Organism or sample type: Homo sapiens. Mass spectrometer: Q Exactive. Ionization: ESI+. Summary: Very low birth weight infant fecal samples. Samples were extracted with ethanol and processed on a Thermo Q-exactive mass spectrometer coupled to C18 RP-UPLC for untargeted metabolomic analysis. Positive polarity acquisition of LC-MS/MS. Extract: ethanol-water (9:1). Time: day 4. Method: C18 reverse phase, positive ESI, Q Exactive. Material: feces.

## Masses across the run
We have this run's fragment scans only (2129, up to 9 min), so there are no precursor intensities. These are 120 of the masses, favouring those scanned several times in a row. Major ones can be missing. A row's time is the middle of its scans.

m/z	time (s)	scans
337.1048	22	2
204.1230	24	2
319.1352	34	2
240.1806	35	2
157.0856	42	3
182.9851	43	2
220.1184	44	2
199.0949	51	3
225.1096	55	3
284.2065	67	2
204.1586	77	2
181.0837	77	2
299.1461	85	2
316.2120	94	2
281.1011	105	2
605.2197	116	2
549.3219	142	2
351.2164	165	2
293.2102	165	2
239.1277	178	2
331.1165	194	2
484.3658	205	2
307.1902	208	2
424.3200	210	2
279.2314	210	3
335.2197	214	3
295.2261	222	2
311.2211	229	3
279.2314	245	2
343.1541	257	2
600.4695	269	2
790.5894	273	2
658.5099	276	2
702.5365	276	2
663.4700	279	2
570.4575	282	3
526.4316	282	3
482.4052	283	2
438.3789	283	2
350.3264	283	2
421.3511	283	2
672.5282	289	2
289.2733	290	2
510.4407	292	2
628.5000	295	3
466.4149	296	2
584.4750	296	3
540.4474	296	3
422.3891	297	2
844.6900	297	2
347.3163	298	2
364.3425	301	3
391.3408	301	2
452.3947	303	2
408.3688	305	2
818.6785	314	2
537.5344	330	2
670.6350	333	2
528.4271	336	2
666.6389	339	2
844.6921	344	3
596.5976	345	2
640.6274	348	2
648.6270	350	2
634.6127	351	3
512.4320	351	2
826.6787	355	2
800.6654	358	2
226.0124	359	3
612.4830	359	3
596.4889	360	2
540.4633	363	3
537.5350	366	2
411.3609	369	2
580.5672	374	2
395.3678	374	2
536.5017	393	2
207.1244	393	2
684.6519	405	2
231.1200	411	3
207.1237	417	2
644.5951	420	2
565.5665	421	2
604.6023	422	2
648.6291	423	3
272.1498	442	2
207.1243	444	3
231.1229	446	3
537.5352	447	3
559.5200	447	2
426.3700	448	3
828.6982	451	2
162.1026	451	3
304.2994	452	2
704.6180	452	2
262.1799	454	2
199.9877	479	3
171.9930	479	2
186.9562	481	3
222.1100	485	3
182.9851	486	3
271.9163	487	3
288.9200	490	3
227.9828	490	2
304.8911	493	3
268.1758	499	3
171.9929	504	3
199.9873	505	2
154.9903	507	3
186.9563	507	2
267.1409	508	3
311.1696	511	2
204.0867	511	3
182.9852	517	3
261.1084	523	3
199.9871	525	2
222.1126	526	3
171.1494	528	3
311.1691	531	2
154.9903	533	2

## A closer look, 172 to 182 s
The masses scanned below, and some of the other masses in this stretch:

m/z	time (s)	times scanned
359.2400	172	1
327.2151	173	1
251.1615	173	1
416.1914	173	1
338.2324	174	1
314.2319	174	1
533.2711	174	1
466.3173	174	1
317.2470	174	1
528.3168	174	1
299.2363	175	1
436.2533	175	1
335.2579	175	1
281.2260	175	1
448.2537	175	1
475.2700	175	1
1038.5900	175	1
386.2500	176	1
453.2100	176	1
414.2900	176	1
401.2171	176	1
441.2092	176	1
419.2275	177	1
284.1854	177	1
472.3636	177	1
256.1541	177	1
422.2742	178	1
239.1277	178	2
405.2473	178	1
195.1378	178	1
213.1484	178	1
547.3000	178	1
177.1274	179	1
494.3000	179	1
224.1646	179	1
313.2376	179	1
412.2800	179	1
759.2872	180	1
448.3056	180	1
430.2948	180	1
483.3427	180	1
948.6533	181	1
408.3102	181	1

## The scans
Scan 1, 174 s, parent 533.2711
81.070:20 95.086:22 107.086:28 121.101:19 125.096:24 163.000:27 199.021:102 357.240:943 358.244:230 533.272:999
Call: Likely formula C27H42O9 ([M+Na]+, ion C27H42NaO9+). Confidence 0.87. Class: Steroids and steroid derivatives.
Fragment ions: 199.021: C6H8NaO6+ | 357.240: C21H34NaO3+ loss of C6H8O6 | 533.272: C27H42NaO9+ (precursor)
Structure candidates for C27H42O9 [M+Na]+, most likely first: 17alpha-hydroxypregnanolone glucuronide, CC(=O)C1(O)CCC2C3CCC4CC(OC5OC(C(=O)O)C(O)C(O)C5O)CCC4(C)C3CCC21C (0.08) | CC12CCC(O)CC1CCC1C2CCC2(C)C(C(=O)COC3OC(C(=O)O)C(O)C(O)C3O)CCC12 (0.06) | none of these (0.86)

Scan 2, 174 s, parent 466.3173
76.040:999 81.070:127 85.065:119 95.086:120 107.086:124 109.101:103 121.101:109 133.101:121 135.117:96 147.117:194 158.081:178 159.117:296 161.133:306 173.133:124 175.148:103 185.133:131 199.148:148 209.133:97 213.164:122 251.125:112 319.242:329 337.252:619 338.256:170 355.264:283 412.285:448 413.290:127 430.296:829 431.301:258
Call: [M+H]+ of C26H43NO6; best candidate, uncertain: glycohyocholic acid, CC(CCC(=O)NCC(=O)O)C1CCC2C3C(O)C(O)C4CC(O)CCC4(C)C3CCC12C. Confidence 0.68. Class: Steroids and steroid derivatives.
Fragment ions: 76.040: C2H6NO2+ | 81.070: C6H9+ | 85.065: C5H9O+ | 95.086: C7H11+ | 107.086: C8H11+ | 109.101: C8H13+ | 121.101: C9H13+ | 133.101: C10H13+ | 135.117: C10H15+ | 147.117: C11H15+ | 158.081: C7H12NO3+ | 159.117: C12H15+ | 161.133: C12H17+ | 173.133: C13H17+ | 175.148: C13H19+ | 185.133: C14H17+ | 199.148: C15H19+ | 209.133: C16H17+ | 213.164: C16H21+ | 319.242: C24H31+ | 337.252: C24H33O+ | 355.264: C24H35O2+ | 412.285: C26H38NO3+ loss of 3 H2O | 430.296: C26H40NO4+ loss of 2 H2O
Structure candidates for C26H43NO6 [M+H]+, most likely first: glycohyocholic acid, CC(CCC(=O)NCC(=O)O)C1CCC2C3C(O)C(O)C4CC(O)CCC4(C)C3CCC12C (0.68) | none of these (0.32)

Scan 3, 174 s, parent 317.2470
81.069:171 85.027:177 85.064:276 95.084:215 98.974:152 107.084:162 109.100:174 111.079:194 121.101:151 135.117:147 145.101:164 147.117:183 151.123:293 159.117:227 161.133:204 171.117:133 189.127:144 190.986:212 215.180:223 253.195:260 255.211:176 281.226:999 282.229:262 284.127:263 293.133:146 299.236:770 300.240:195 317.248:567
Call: Tentatively pregnenolone, CC(=O)C1CCC2C3CC=C4CC(O)CCC4(C)C3CCC12C or a related isomer (C21H32O2, [M+H]+). Confidence 0.64. Class: Steroids and steroid derivatives.
Fragment ions: 81.069: C6H9+ | 85.064: C5H9O+ | 121.101: C9H13+ loss of C12H20O2 | 135.117: C10H15+ loss of C11H18O2 | 145.101: C11H13+ loss of C10H20O2 | 147.117: C11H15+ loss of C10H18O2 | 159.117: C12H15+ loss of C9H18O2 | 161.133: C12H17+ loss of C9H16O2 | 171.117: C13H15+ loss of C8H18O2 | 189.127: C13H17O+ loss of C8H16O | 215.180: C16H23+ loss of C5H10O2 | 253.195: C19H25+ | 255.211: C19H27+ loss of C2H6O2 | 281.226: C21H29+ loss of 2 H2O | 299.236: C21H31O+ loss of H2O | 317.248: C21H33O2+ (precursor)
Structure candidates for C21H32O2 [M+H]+, most likely first: pregnenolone, CC(=O)C1CCC2C3CC=C4CC(O)CCC4(C)C3CCC12C (0.50) | CC(=O)C1CCC2C3CC=C4CCCC(O)C4(C)C3CCC12C (0.05) | none of these (0.45)

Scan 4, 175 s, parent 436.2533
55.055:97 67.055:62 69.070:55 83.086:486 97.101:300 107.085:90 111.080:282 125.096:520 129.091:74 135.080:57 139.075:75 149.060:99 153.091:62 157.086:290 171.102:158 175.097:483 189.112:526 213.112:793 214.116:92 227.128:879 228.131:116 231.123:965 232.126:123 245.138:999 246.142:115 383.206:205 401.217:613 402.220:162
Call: Tentative composition C20H38NO9+.
Fragment ions: 55.055: C4H7+ | 67.055: C5H7+ | 69.070: C5H9+ | 83.086: C6H11+ | 97.101: C7H13+ | 107.085: C8H11+ | 111.080: C7H11O+ | 125.096: C8H13O+ | 129.091: C7H13O2+ | 135.080: C9H11O+ | 139.075: C8H11O2+ | 149.060: C9H9O2+ | 153.091: C9H13O2+ | 157.086: C8H13O3+ | 171.102: C9H15O3+ | 175.097: C8H15O4+ | 189.112: C9H17O4+ | 213.112: C11H17O4+ | 227.128: C12H19O4+ | 231.123: C11H19O5+ | 245.138: C12H21O5+ loss of C8H17NO4 | 383.206: C20H31O7+ loss of 2 H2O + NH3 | 401.217: C20H33O8+ loss of H2O + NH3

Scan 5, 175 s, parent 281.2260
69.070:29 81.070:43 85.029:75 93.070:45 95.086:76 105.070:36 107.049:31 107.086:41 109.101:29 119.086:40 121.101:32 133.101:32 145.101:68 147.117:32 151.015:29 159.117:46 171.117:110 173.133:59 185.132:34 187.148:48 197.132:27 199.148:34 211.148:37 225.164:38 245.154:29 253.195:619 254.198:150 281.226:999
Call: Comes out with scan 3, and the two masses fit one molecule, C21H32O2, as [M+H]+ there and [M+H-2H2O]+ here. That would make the ion C21H29+.
Fragment ions: 69.070: C5H9+ | 81.070: C6H9+ | 93.070: C7H9+ loss of C14H20 | 95.086: C7H11+ loss of C14H18 | 105.070: C8H9+ loss of C13H20 | 107.086: C8H11+ loss of C13H18 | 109.101: C8H13+ loss of C13H16 | 119.086: C9H11+ loss of C12H18 | 121.101: C9H13+ loss of C12H16 | 133.101: C10H13+ loss of C11H16 | 145.101: C11H13+ loss of C10H16 | 147.117: C11H15+ loss of C10H14 | 159.117: C12H15+ loss of C9H14 | 171.117: C13H15+ loss of C8H14 | 173.133: C13H17+ loss of C8H12 | 185.132: C14H17+ loss of C7H12 | 187.148: C14H19+ loss of C7H10 | 197.132: C15H17+ loss of C6H12 | 199.148: C15H19+ loss of C6H10 | 211.148: C16H19+ loss of C5H10 | 225.164: C17H21+ loss of C4H8 | 253.195: C19H25+ loss of C2H4 | 281.226: C21H29+ (precursor)

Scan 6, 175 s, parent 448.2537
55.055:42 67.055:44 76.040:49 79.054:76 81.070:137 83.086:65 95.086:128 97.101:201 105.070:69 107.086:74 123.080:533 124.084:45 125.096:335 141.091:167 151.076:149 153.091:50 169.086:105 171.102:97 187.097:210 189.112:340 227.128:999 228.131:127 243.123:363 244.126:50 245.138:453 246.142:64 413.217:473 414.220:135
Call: Tentative composition C21H38NO9+.
Fragment ions: 55.055: C4H7+ | 67.055: C5H7+ | 79.054: C6H7+ | 81.070: C6H9+ | 83.086: C6H11+ | 95.086: C7H11+ | 97.101: C7H13+ | 105.070: C8H9+ | 107.086: C8H11+ | 123.080: C8H11O+ | 125.096: C8H13O+ | 141.091: C8H13O2+ | 151.076: C9H11O2+ | 153.091: C9H13O2+ | 169.086: C9H13O3+ | 171.102: C9H15O3+ | 187.097: C9H15O4+ | 189.112: C9H17O4+ | 227.128: C12H19O4+ | 243.123: C12H19O5+ | 245.138: C12H21O5+ | 413.217: C21H33O8+ loss of H2O + NH3

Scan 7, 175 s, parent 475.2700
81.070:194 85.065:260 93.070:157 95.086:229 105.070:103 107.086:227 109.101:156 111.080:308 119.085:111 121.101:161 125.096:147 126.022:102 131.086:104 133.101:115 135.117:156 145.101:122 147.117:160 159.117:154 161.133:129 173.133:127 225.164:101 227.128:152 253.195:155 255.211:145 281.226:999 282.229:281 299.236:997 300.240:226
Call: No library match. No confident formula. Losses from the precursor: C6H8O6 to 299.236. Small ions: 173.133 C13H17+, 161.133 C12H17+, 159.117 C12H15+, 147.117 C11H15+, 145.101 C11H13+, 135.117 C10H15+, 133.101 C10H13+, 131.086 C10H11+, 121.101 C9H13+, 119.085 C9H11+, 109.101 C8H13+, 107.086 C8H11+, 105.070 C8H9+, 95.086 C7H11+, 93.070 C7H9+, 81.070 C6H9+.

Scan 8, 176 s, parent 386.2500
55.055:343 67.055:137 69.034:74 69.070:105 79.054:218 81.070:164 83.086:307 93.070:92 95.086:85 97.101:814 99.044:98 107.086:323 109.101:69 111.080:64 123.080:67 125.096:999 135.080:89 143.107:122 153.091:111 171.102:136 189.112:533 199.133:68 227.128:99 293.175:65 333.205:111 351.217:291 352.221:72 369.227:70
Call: Tentative composition C18H37NNaO6+. This ion alone may not settle the call. Confidence 0.63.
Fragment ions: 55.055: C4H7+ | 67.055: C5H7+ | 69.034: C4H5O+ | 69.070: C5H9+ | 79.054: C6H7+ | 81.070: C6H9+ | 83.086: C6H11+ | 93.070: C7H9+ | 95.086: C7H11+ | 97.101: C7H13+ | 99.044: C5H7O2+ | 107.086: C8H11+ | 109.101: C8H13+ | 111.080: C7H11O+ | 123.080: C8H11O+ | 125.096: C8H13O+ | 135.080: C9H11O+ | 143.107: C8H15O2+ | 153.091: C9H13O2+ | 171.102: C9H15O3+ | 189.112: C9H17O4+ loss of C9H20NNaO2 | 199.133: C11H19O3+ | 369.227: C18H34NaO6+ loss of NH3

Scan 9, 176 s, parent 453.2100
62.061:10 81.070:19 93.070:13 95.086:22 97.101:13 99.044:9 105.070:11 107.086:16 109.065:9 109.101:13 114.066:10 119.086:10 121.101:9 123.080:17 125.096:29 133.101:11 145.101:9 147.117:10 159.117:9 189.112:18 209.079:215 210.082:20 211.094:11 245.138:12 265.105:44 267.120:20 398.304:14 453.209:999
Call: Likely formula C21H34O9 ([M+Na]+, ion C21H34NaO9+). Confidence 0.86.
Fragment ions: 81.070: C6H9+ | 93.070: C7H9+ | 95.086: C7H11+ | 97.101: C7H13+ | 99.044: C5H7O2+ | 105.070: C8H9+ | 107.086: C8H11+ | 109.065: C7H9O+ | 109.101: C8H13+ | 119.086: C9H11+ | 121.101: C9H13+ | 123.080: C8H11O+ | 125.096: C8H13O+ | 133.101: C10H13+ | 145.101: C11H13+ | 147.117: C11H15+ | 159.117: C12H15+ | 189.112: C9H17O4+ | 209.079: C9H14NaO4+ | 211.094: C9H16NaO4+ | 245.138: C12H21O5+ | 265.105: C12H18NaO5+ loss of C9H16O4 | 267.120: C12H20NaO5+ loss of C9H14O4 | 453.209: C21H34NaO9+ (precursor)

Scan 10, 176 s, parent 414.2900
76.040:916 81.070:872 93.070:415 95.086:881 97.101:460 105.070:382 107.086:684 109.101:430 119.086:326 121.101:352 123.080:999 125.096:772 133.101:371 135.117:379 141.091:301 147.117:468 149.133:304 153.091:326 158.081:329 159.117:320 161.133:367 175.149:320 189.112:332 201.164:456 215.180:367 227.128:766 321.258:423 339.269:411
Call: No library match. No confident formula. Small ions: 161.133 C12H17+, 159.117 C12H15+, 149.133 C11H17+, 147.117 C11H15+, 135.117 C10H15+, 133.101 C10H13+, 121.101 C9H13+, 119.086 C9H11+, 109.101 C8H13+, 107.086 C8H11+, 105.070 C8H9+, 97.101 C7H13+, 95.086 C7H11+, 93.070 C7H9+, 81.070 C6H9+, 76.040 C2H6NO2+.

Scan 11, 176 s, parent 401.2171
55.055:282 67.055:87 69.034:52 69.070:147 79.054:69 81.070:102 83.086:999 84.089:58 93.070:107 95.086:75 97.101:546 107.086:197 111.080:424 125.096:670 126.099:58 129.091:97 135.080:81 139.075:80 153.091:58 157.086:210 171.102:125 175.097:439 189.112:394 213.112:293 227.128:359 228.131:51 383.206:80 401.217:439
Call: Tentative composition C20H33O8+. Confidence 0.70.
Fragment ions: 55.055: C4H7+ | 67.055: C5H7+ | 69.034: C4H5O+ | 69.070: C5H9+ | 79.054: C6H7+ | 81.070: C6H9+ | 83.086: C6H11+ | 93.070: C7H9+ | 95.086: C7H11+ | 97.101: C7H13+ | 107.086: C8H11+ | 111.080: C7H11O+ | 125.096: C8H13O+ | 129.091: C7H13O2+ | 135.080: C9H11O+ | 139.075: C8H11O2+ | 153.091: C9H13O2+ | 157.086: C8H13O3+ | 171.102: C9H15O3+ | 175.097: C8H15O4+ | 189.112: C9H17O4+ | 213.112: C11H17O4+ loss of C9H16O4 | 227.128: C12H19O4+ loss of C8H14O4 | 383.206: C20H31O7+ loss of H2O | 401.217: C20H33O8+ (precursor)

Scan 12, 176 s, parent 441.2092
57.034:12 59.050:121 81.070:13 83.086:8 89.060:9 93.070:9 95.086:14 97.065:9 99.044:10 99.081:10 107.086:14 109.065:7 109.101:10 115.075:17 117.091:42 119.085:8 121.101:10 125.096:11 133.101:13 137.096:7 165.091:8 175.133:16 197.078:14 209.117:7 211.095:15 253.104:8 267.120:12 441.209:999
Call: Likely formula C20H34O9 ([M+Na]+, ion C20H34NaO9+). A better scan would help confirm this. Confidence 0.91.
Fragment ions: 57.034: C3H5O+ | 59.050: C3H7O+ | 81.070: C6H9+ | 83.086: C6H11+ | 89.060: C4H9O2+ | 93.070: C7H9+ | 95.086: C7H11+ | 97.065: C6H9O+ | 99.044: C5H7O2+ | 99.081: C6H11O+ | 107.086: C8H11+ | 109.065: C7H9O+ | 109.101: C8H13+ | 115.075: C6H11O2+ | 117.091: C6H13O2+ | 119.085: C9H11+ | 121.101: C9H13+ | 125.096: C8H13O+ | 133.101: C10H13+ | 137.096: C9H13O+ | 165.091: C10H13O2+ | 175.133: C9H19O3+ | 197.078: C8H14NaO4+ | 209.117: C12H17O3+ | 211.095: C9H16NaO4+ | 253.104: C11H18NaO5+ loss of C9H16O4 | 267.120: C12H20NaO5+ loss of C8H14O4 | 441.209: C20H34NaO9+ (precursor)

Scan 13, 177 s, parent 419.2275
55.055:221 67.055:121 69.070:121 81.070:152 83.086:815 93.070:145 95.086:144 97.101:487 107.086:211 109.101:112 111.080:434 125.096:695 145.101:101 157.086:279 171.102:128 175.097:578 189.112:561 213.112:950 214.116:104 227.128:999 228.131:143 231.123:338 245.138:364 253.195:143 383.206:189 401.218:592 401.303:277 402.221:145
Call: Appears at about the same time as scan 12, and together they fit one molecule, C20H34O9, as [M+Na]+ there and [M+H]+ here. That would make the ion C20H35O9+.
Fragment ions: 55.055: C4H7+ | 67.055: C5H7+ | 69.070: C5H9+ | 81.070: C6H9+ | 83.086: C6H11+ | 93.070: C7H9+ | 95.086: C7H11+ | 97.101: C7H13+ | 107.086: C8H11+ | 109.101: C8H13+ | 111.080: C7H11O+ | 125.096: C8H13O+ | 145.101: C11H13+ | 157.086: C8H13O3+ | 171.102: C9H15O3+ | 175.097: C8H15O4+ | 189.112: C9H17O4+ | 213.112: C11H17O4+ | 227.128: C12H19O4+ loss of C8H16O5 | 231.123: C11H19O5+ loss of C9H16O4 | 245.138: C12H21O5+ loss of C8H14O4 | 253.195: C19H25+ | 383.206: C20H31O7+ loss of 2 H2O | 401.218: C20H33O8+ loss of H2O

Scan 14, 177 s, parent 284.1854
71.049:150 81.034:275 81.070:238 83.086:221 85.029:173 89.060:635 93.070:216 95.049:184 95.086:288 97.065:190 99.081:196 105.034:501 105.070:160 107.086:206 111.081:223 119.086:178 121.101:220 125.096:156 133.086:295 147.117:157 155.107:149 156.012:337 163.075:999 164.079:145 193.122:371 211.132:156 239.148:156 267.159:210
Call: Tentative composition C15H26NO4+. Confidence 0.84.
Fragment ions: 71.049: C4H7O+ | 81.034: C5H5O+ | 81.070: C6H9+ | 83.086: C6H11+ | 85.029: C4H5O2+ loss of C11H21NO2 | 93.070: C7H9+ loss of C8H17NO4 | 95.049: C6H7O+ loss of C9H19NO3 | 95.086: C7H11+ loss of C8H15NO4 | 97.065: C6H9O+ loss of C9H17NO3 | 99.081: C6H11O+ loss of C9H15NO3 | 105.034: C7H5O+ | 105.070: C8H9+ loss of C7H17NO4 | 107.086: C8H11+ loss of C7H15NO4 | 111.081: C7H11O+ loss of C8H15NO3 | 119.086: C9H11+ loss of C6H15NO4 | 121.101: C9H13+ loss of C6H13NO4 | 125.096: C8H13O+ loss of C7H13NO3 | 147.117: C11H15+ loss of C4H11NO4 | 155.107: C9H15O2+ loss of C6H11NO2 | 193.122: C12H17O2+ loss of C3H9NO2 | 211.132: C12H19O3+ loss of C3H7NO | 267.159: C15H23O4+ loss of NH3

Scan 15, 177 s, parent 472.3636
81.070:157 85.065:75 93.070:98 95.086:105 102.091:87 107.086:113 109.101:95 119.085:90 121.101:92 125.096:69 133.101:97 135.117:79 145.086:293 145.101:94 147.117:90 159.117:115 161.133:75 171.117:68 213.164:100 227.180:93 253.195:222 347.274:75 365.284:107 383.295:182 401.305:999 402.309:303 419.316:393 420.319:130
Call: Likely formula C26H46O6 ([M+NH4]+, ion C26H50NO6+). Confidence 0.88. Class: Steroids and steroid derivatives.
Fragment ions: 81.070: C6H9+ | 85.065: C5H9O+ | 93.070: C7H9+ | 95.086: C7H11+ | 107.086: C8H11+ | 109.101: C8H13+ | 119.085: C9H11+ | 121.101: C9H13+ | 125.096: C8H13O+ | 133.101: C10H13+ | 135.117: C10H15+ | 145.086: C7H13O3+ | 145.101: C11H13+ | 147.117: C11H15+ | 159.117: C12H15+ | 161.133: C12H17+ | 171.117: C13H15+ | 213.164: C16H21+ | 227.180: C17H23+ | 253.195: C19H25+ | 383.295: C26H39O2+ | 401.305: C26H41O3+ | 419.316: C26H43O4+ loss of 2 H2O + NH3
Structure candidates for C26H46O6 [M+NH4]+, most likely first: 27-Norcholestanehexol, CC(CCC(O)C(O)CO)C1CCC2C3C(O)CC4CC(O)CCC4(C)C3CC(O)C12C (0.44) | none of these (0.56)

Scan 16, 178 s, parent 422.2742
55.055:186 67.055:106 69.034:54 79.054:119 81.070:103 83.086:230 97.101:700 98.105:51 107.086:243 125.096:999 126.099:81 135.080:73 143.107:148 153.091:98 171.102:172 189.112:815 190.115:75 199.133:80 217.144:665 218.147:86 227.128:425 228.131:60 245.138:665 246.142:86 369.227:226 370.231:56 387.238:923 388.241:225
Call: Tentative composition C20H40NO8+.
Fragment ions: 55.055: C4H7+ | 67.055: C5H7+ | 69.034: C4H5O+ | 79.054: C6H7+ | 81.070: C6H9+ | 83.086: C6H11+ | 97.101: C7H13+ | 107.086: C8H11+ | 125.096: C8H13O+ | 135.080: C9H11O+ | 143.107: C8H15O2+ | 153.091: C9H13O2+ | 171.102: C9H15O3+ | 189.112: C9H17O4+ | 199.133: C11H19O3+ | 217.144: C11H21O4+ | 227.128: C12H19O4+ | 245.138: C12H21O5+ loss of C8H19NO3 | 369.227: C20H33O6+ loss of 2 H2O + NH3 | 387.238: C20H35O7+ loss of H2O + NH3

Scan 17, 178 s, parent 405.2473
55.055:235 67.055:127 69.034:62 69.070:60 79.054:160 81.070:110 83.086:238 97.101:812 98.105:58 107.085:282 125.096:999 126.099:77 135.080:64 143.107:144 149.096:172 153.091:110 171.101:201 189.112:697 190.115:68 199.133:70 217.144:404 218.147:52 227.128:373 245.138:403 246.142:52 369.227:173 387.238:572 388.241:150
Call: Tentative composition C20H37O8+.
Fragment ions: 55.055: C4H7+ | 67.055: C5H7+ | 69.034: C4H5O+ | 69.070: C5H9+ | 79.054: C6H7+ | 81.070: C6H9+ | 83.086: C6H11+ | 97.101: C7H13+ | 107.085: C8H11+ | 125.096: C8H13O+ | 135.080: C9H11O+ | 143.107: C8H15O2+ | 149.096: C10H13O+ | 153.091: C9H13O2+ | 171.101: C9H15O3+ | 189.112: C9H17O4+ | 199.133: C11H19O3+ | 217.144: C11H21O4+ loss of C9H16O4 | 227.128: C12H19O4+ loss of C8H18O4 | 245.138: C12H21O5+ loss of C8H16O3 | 369.227: C20H33O6+ loss of 2 H2O | 387.238: C20H35O7+ loss of H2O

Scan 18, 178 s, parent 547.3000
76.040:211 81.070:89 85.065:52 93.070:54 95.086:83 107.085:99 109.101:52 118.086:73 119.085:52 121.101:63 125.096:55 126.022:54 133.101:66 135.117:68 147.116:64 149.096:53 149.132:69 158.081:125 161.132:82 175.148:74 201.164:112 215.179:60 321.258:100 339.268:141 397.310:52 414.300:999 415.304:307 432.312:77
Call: Tentatively CC(CCC(=O)NCC(=O)O)C1CCC2C3C(O)CC4CC(OS(=O)(=O)O)CCC4(C)C3CCC12C or a related isomer (C26H43NO8S, [M+NH4]+). Confidence 0.50. Class: Steroids and steroid derivatives.
Fragment ions: 76.040: C2H6NO2+ | 81.070: C6H9+ | 85.065: C5H9O+ | 93.070: C7H9+ | 95.086: C7H11+ | 107.085: C8H11+ | 109.101: C8H13+ | 118.086: C5H12NO2+ | 119.085: C9H11+ | 121.101: C9H13+ | 125.096: C8H13O+ | 126.022: C2H8NO3S+ | 133.101: C10H13+ | 135.117: C10H15+ | 147.116: C11H15+ | 149.096: C10H13O+ | 149.132: C11H17+ | 158.081: C7H12NO3+ | 161.132: C12H17+ | 175.148: C13H19+ | 201.164: C15H21+ | 215.179: C16H23+ | 339.268: C24H35O+ | 432.312: C23H46NO4S+ loss of C3HNO4
Structure candidates for C26H43NO8S [M+NH4]+, most likely first: CC(CCC(=O)NCC(=O)O)C1CCC2C3C(O)CC4CC(OS(=O)(=O)O)CCC4(C)C3CCC12C (0.13) | glycochenodeoxycholic acid 7-sulfate, CC(CCC(=O)NCC(=O)O)C1CCC2C3C(OS(=O)(=O)O)CC4CC(O)CCC4(C)C3CCC12C (0.06) | none of these (0.81)

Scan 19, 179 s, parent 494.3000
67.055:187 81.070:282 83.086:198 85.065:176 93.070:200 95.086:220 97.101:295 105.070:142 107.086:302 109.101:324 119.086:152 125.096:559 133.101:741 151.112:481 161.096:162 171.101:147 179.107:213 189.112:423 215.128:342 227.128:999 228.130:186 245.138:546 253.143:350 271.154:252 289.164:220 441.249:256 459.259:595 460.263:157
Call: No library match. No confident formula. Small ions: 133.101 C10H13+, 119.086 C9H11+, 109.101 C8H13+, 107.086 C8H11+, 105.070 C8H9+, 97.101 C7H13+, 95.086 C7H11+, 93.070 C7H9+, 83.086 C6H11+, 81.070 C6H9+, 67.055 C5H7+.

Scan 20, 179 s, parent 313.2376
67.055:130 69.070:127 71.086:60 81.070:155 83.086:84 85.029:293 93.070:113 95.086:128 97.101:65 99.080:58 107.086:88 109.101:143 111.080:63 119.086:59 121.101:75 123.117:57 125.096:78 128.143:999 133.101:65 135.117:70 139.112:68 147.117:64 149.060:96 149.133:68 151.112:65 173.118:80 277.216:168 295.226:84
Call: Likely formula C18H32O4 ([M+H]+, ion C18H33O4+). A better scan would help confirm this. Confidence 0.79.
Fragment ions: 67.055: C5H7+ | 69.070: C5H9+ | 71.086: C5H11+ | 81.070: C6H9+ | 83.086: C6H11+ | 85.029: C4H5O2+ | 93.070: C7H9+ | 95.086: C7H11+ | 97.101: C7H13+ | 99.080: C6H11O+ | 107.086: C8H11+ | 109.101: C8H13+ | 111.080: C7H11O+ | 119.086: C9H11+ | 121.101: C9H13+ loss of C9H20O4 | 123.117: C9H15+ loss of C9H18O4 | 125.096: C8H13O+ loss of C10H20O3 | 133.101: C10H13+ | 135.117: C10H15+ loss of C8H18O4 | 139.112: C9H15O+ loss of C9H18O3 | 147.117: C11H15+ | 149.060: C9H9O2+ | 149.133: C11H17+ loss of C7H16O4 | 151.112: C10H15O+ loss of C8H18O3 | 173.118: C9H17O3+ loss of C9H16O | 277.216: C18H29O2+ loss of 2 H2O | 295.226: C18H31O3+ loss of H2O

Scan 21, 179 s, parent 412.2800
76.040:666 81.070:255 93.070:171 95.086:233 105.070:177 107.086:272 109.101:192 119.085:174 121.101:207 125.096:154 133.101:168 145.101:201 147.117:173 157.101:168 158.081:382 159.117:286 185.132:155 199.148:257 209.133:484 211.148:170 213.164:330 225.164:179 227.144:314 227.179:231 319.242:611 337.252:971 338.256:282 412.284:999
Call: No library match. No confident formula. Small ions: 159.117 C12H15+, 157.101 C12H13+, 147.117 C11H15+, 145.101 C11H13+, 133.101 C10H13+, 121.101 C9H13+, 119.085 C9H11+, 109.101 C8H13+, 107.086 C8H11+, 105.070 C8H9+, 95.086 C7H11+, 93.070 C7H9+, 81.070 C6H9+, 76.040 C2H6NO2+.

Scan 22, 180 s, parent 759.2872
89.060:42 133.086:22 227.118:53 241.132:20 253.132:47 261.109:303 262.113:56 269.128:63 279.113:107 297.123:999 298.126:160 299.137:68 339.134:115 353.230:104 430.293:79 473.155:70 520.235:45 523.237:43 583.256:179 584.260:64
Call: Likely formula C39H42N4O12 ([M+H]+, ion C39H43N4O12+). Confidence 0.85. Class: Tetrapyrroles and derivatives.
Fragment ions: 89.060: C4H9O2+ | 227.118: C14H15N2O+ | 253.132: C16H17N2O+ | 261.109: C10H17N2O6+ | 269.128: C16H17N2O2+ | 279.113: C17H15N2O2+ | 297.123: C17H17N2O3+ | 339.134: C19H19N2O4+ | 583.256: C33H35N4O6+ loss of C6H8O6

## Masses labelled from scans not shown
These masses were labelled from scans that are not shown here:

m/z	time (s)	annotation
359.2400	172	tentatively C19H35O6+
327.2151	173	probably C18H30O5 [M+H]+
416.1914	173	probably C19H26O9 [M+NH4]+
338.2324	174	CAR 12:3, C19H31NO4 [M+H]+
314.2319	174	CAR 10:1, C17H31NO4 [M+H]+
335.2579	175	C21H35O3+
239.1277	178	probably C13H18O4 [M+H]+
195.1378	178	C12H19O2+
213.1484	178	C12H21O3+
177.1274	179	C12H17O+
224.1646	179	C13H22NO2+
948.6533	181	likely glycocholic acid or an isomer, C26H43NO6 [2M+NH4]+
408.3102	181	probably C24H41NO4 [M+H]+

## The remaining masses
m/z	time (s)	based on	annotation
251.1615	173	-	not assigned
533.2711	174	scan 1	probably C27H42O9 [M+Na]+
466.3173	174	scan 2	tentatively glycohyocholic acid, C26H43NO6 [M+H]+
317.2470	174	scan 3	tentatively pregnenolone or an isomer, C21H32O2 [M+H]+
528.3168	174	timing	probably [M+NH4]+ of the molecule that gives 533.2711 (C27H42O9)
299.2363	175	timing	probably [M+H-H2O]+ of the molecule that gives 317.2470 (tentatively pregnenolone or an isomer)
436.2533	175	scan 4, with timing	probably [M+NH4]+ of the molecule that gives 441.2092 (C20H34O9)
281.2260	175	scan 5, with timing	probably [M+H-2H2O]+ of the molecule that gives 317.2470 (tentatively pregnenolone or an isomer)
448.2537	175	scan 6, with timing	probably [M+NH4]+ of the molecule that gives 453.2100 (C21H34O9)
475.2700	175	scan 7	not assigned
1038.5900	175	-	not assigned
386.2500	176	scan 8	tentatively C18H37NNaO6+
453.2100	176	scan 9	probably C21H34O9 [M+Na]+
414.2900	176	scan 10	not assigned
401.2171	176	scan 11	tentatively C20H33O8+, in a PEG-type series, so probably a contaminant
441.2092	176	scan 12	probably C20H34O9 [M+Na]+
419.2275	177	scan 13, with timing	probably [M+H]+ of the molecule that gives 441.2092 (C20H34O9)
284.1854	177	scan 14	tentatively C15H26NO4+
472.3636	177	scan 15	probably C26H46O6 [M+NH4]+
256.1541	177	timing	probably [M+NH4]+ of the molecule that gives 239.1277 (C13H18O4)
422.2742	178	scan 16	tentatively C20H40NO8+
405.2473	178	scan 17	tentatively C20H37O8+
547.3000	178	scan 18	tentatively CC(CCC(=O)NCC(=O)O)C1CCC2C3C(O)CC4CC(OS(=O)(=O)O)CCC4(C)C3CCC12C or an isomer, C26H43NO8S [M+NH4]+
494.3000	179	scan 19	not assigned
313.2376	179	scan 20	probably C18H32O4 [M+H]+
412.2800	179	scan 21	not assigned
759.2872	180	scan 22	probably C39H42N4O12 [M+H]+
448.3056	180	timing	probably [M+H-H2O]+ of the molecule that gives 948.6533 (likely glycocholic acid or an isomer)
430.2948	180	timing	probably [M+H-2H2O]+ of the molecule that gives 948.6533 (likely glycocholic acid or an isomer)
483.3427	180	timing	probably [M+NH4]+ of the molecule that gives 948.6533 (likely glycocholic acid or an isomer)

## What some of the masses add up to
- At 174 s, 2 masses probably come from one molecule, C27H42O9: 533.2711 [M+Na]+ and 528.3168 [M+NH4]+.
- At 174 s, 3 masses probably come from one molecule, tentatively pregnenolone or an isomer (C21H32O2): 317.2470 [M+H]+, 299.2363 [M+H-H2O]+ and 281.2260 [M+H-2H2O]+.
- At 176 s, 2 masses probably come from one molecule, C21H34O9: 453.2100 [M+Na]+ and 448.2537 [M+NH4]+.
- At 176 s, 3 masses probably come from one molecule, C20H34O9: 441.2092 [M+Na]+, 419.2275 [M+H]+ and 436.2533 [M+NH4]+.
- At 178 s, 2 masses probably come from one molecule, C13H18O4: 239.1277 [M+H]+ and 256.1541 [M+NH4]+.
- At 181 s, 4 masses probably come from one molecule, likely glycocholic acid or an isomer (C26H43NO6): 948.6533 [2M+NH4]+, 483.3427 [M+NH4]+, 448.3056 [M+H-H2O]+ and 430.2948 [M+H-2H2O]+.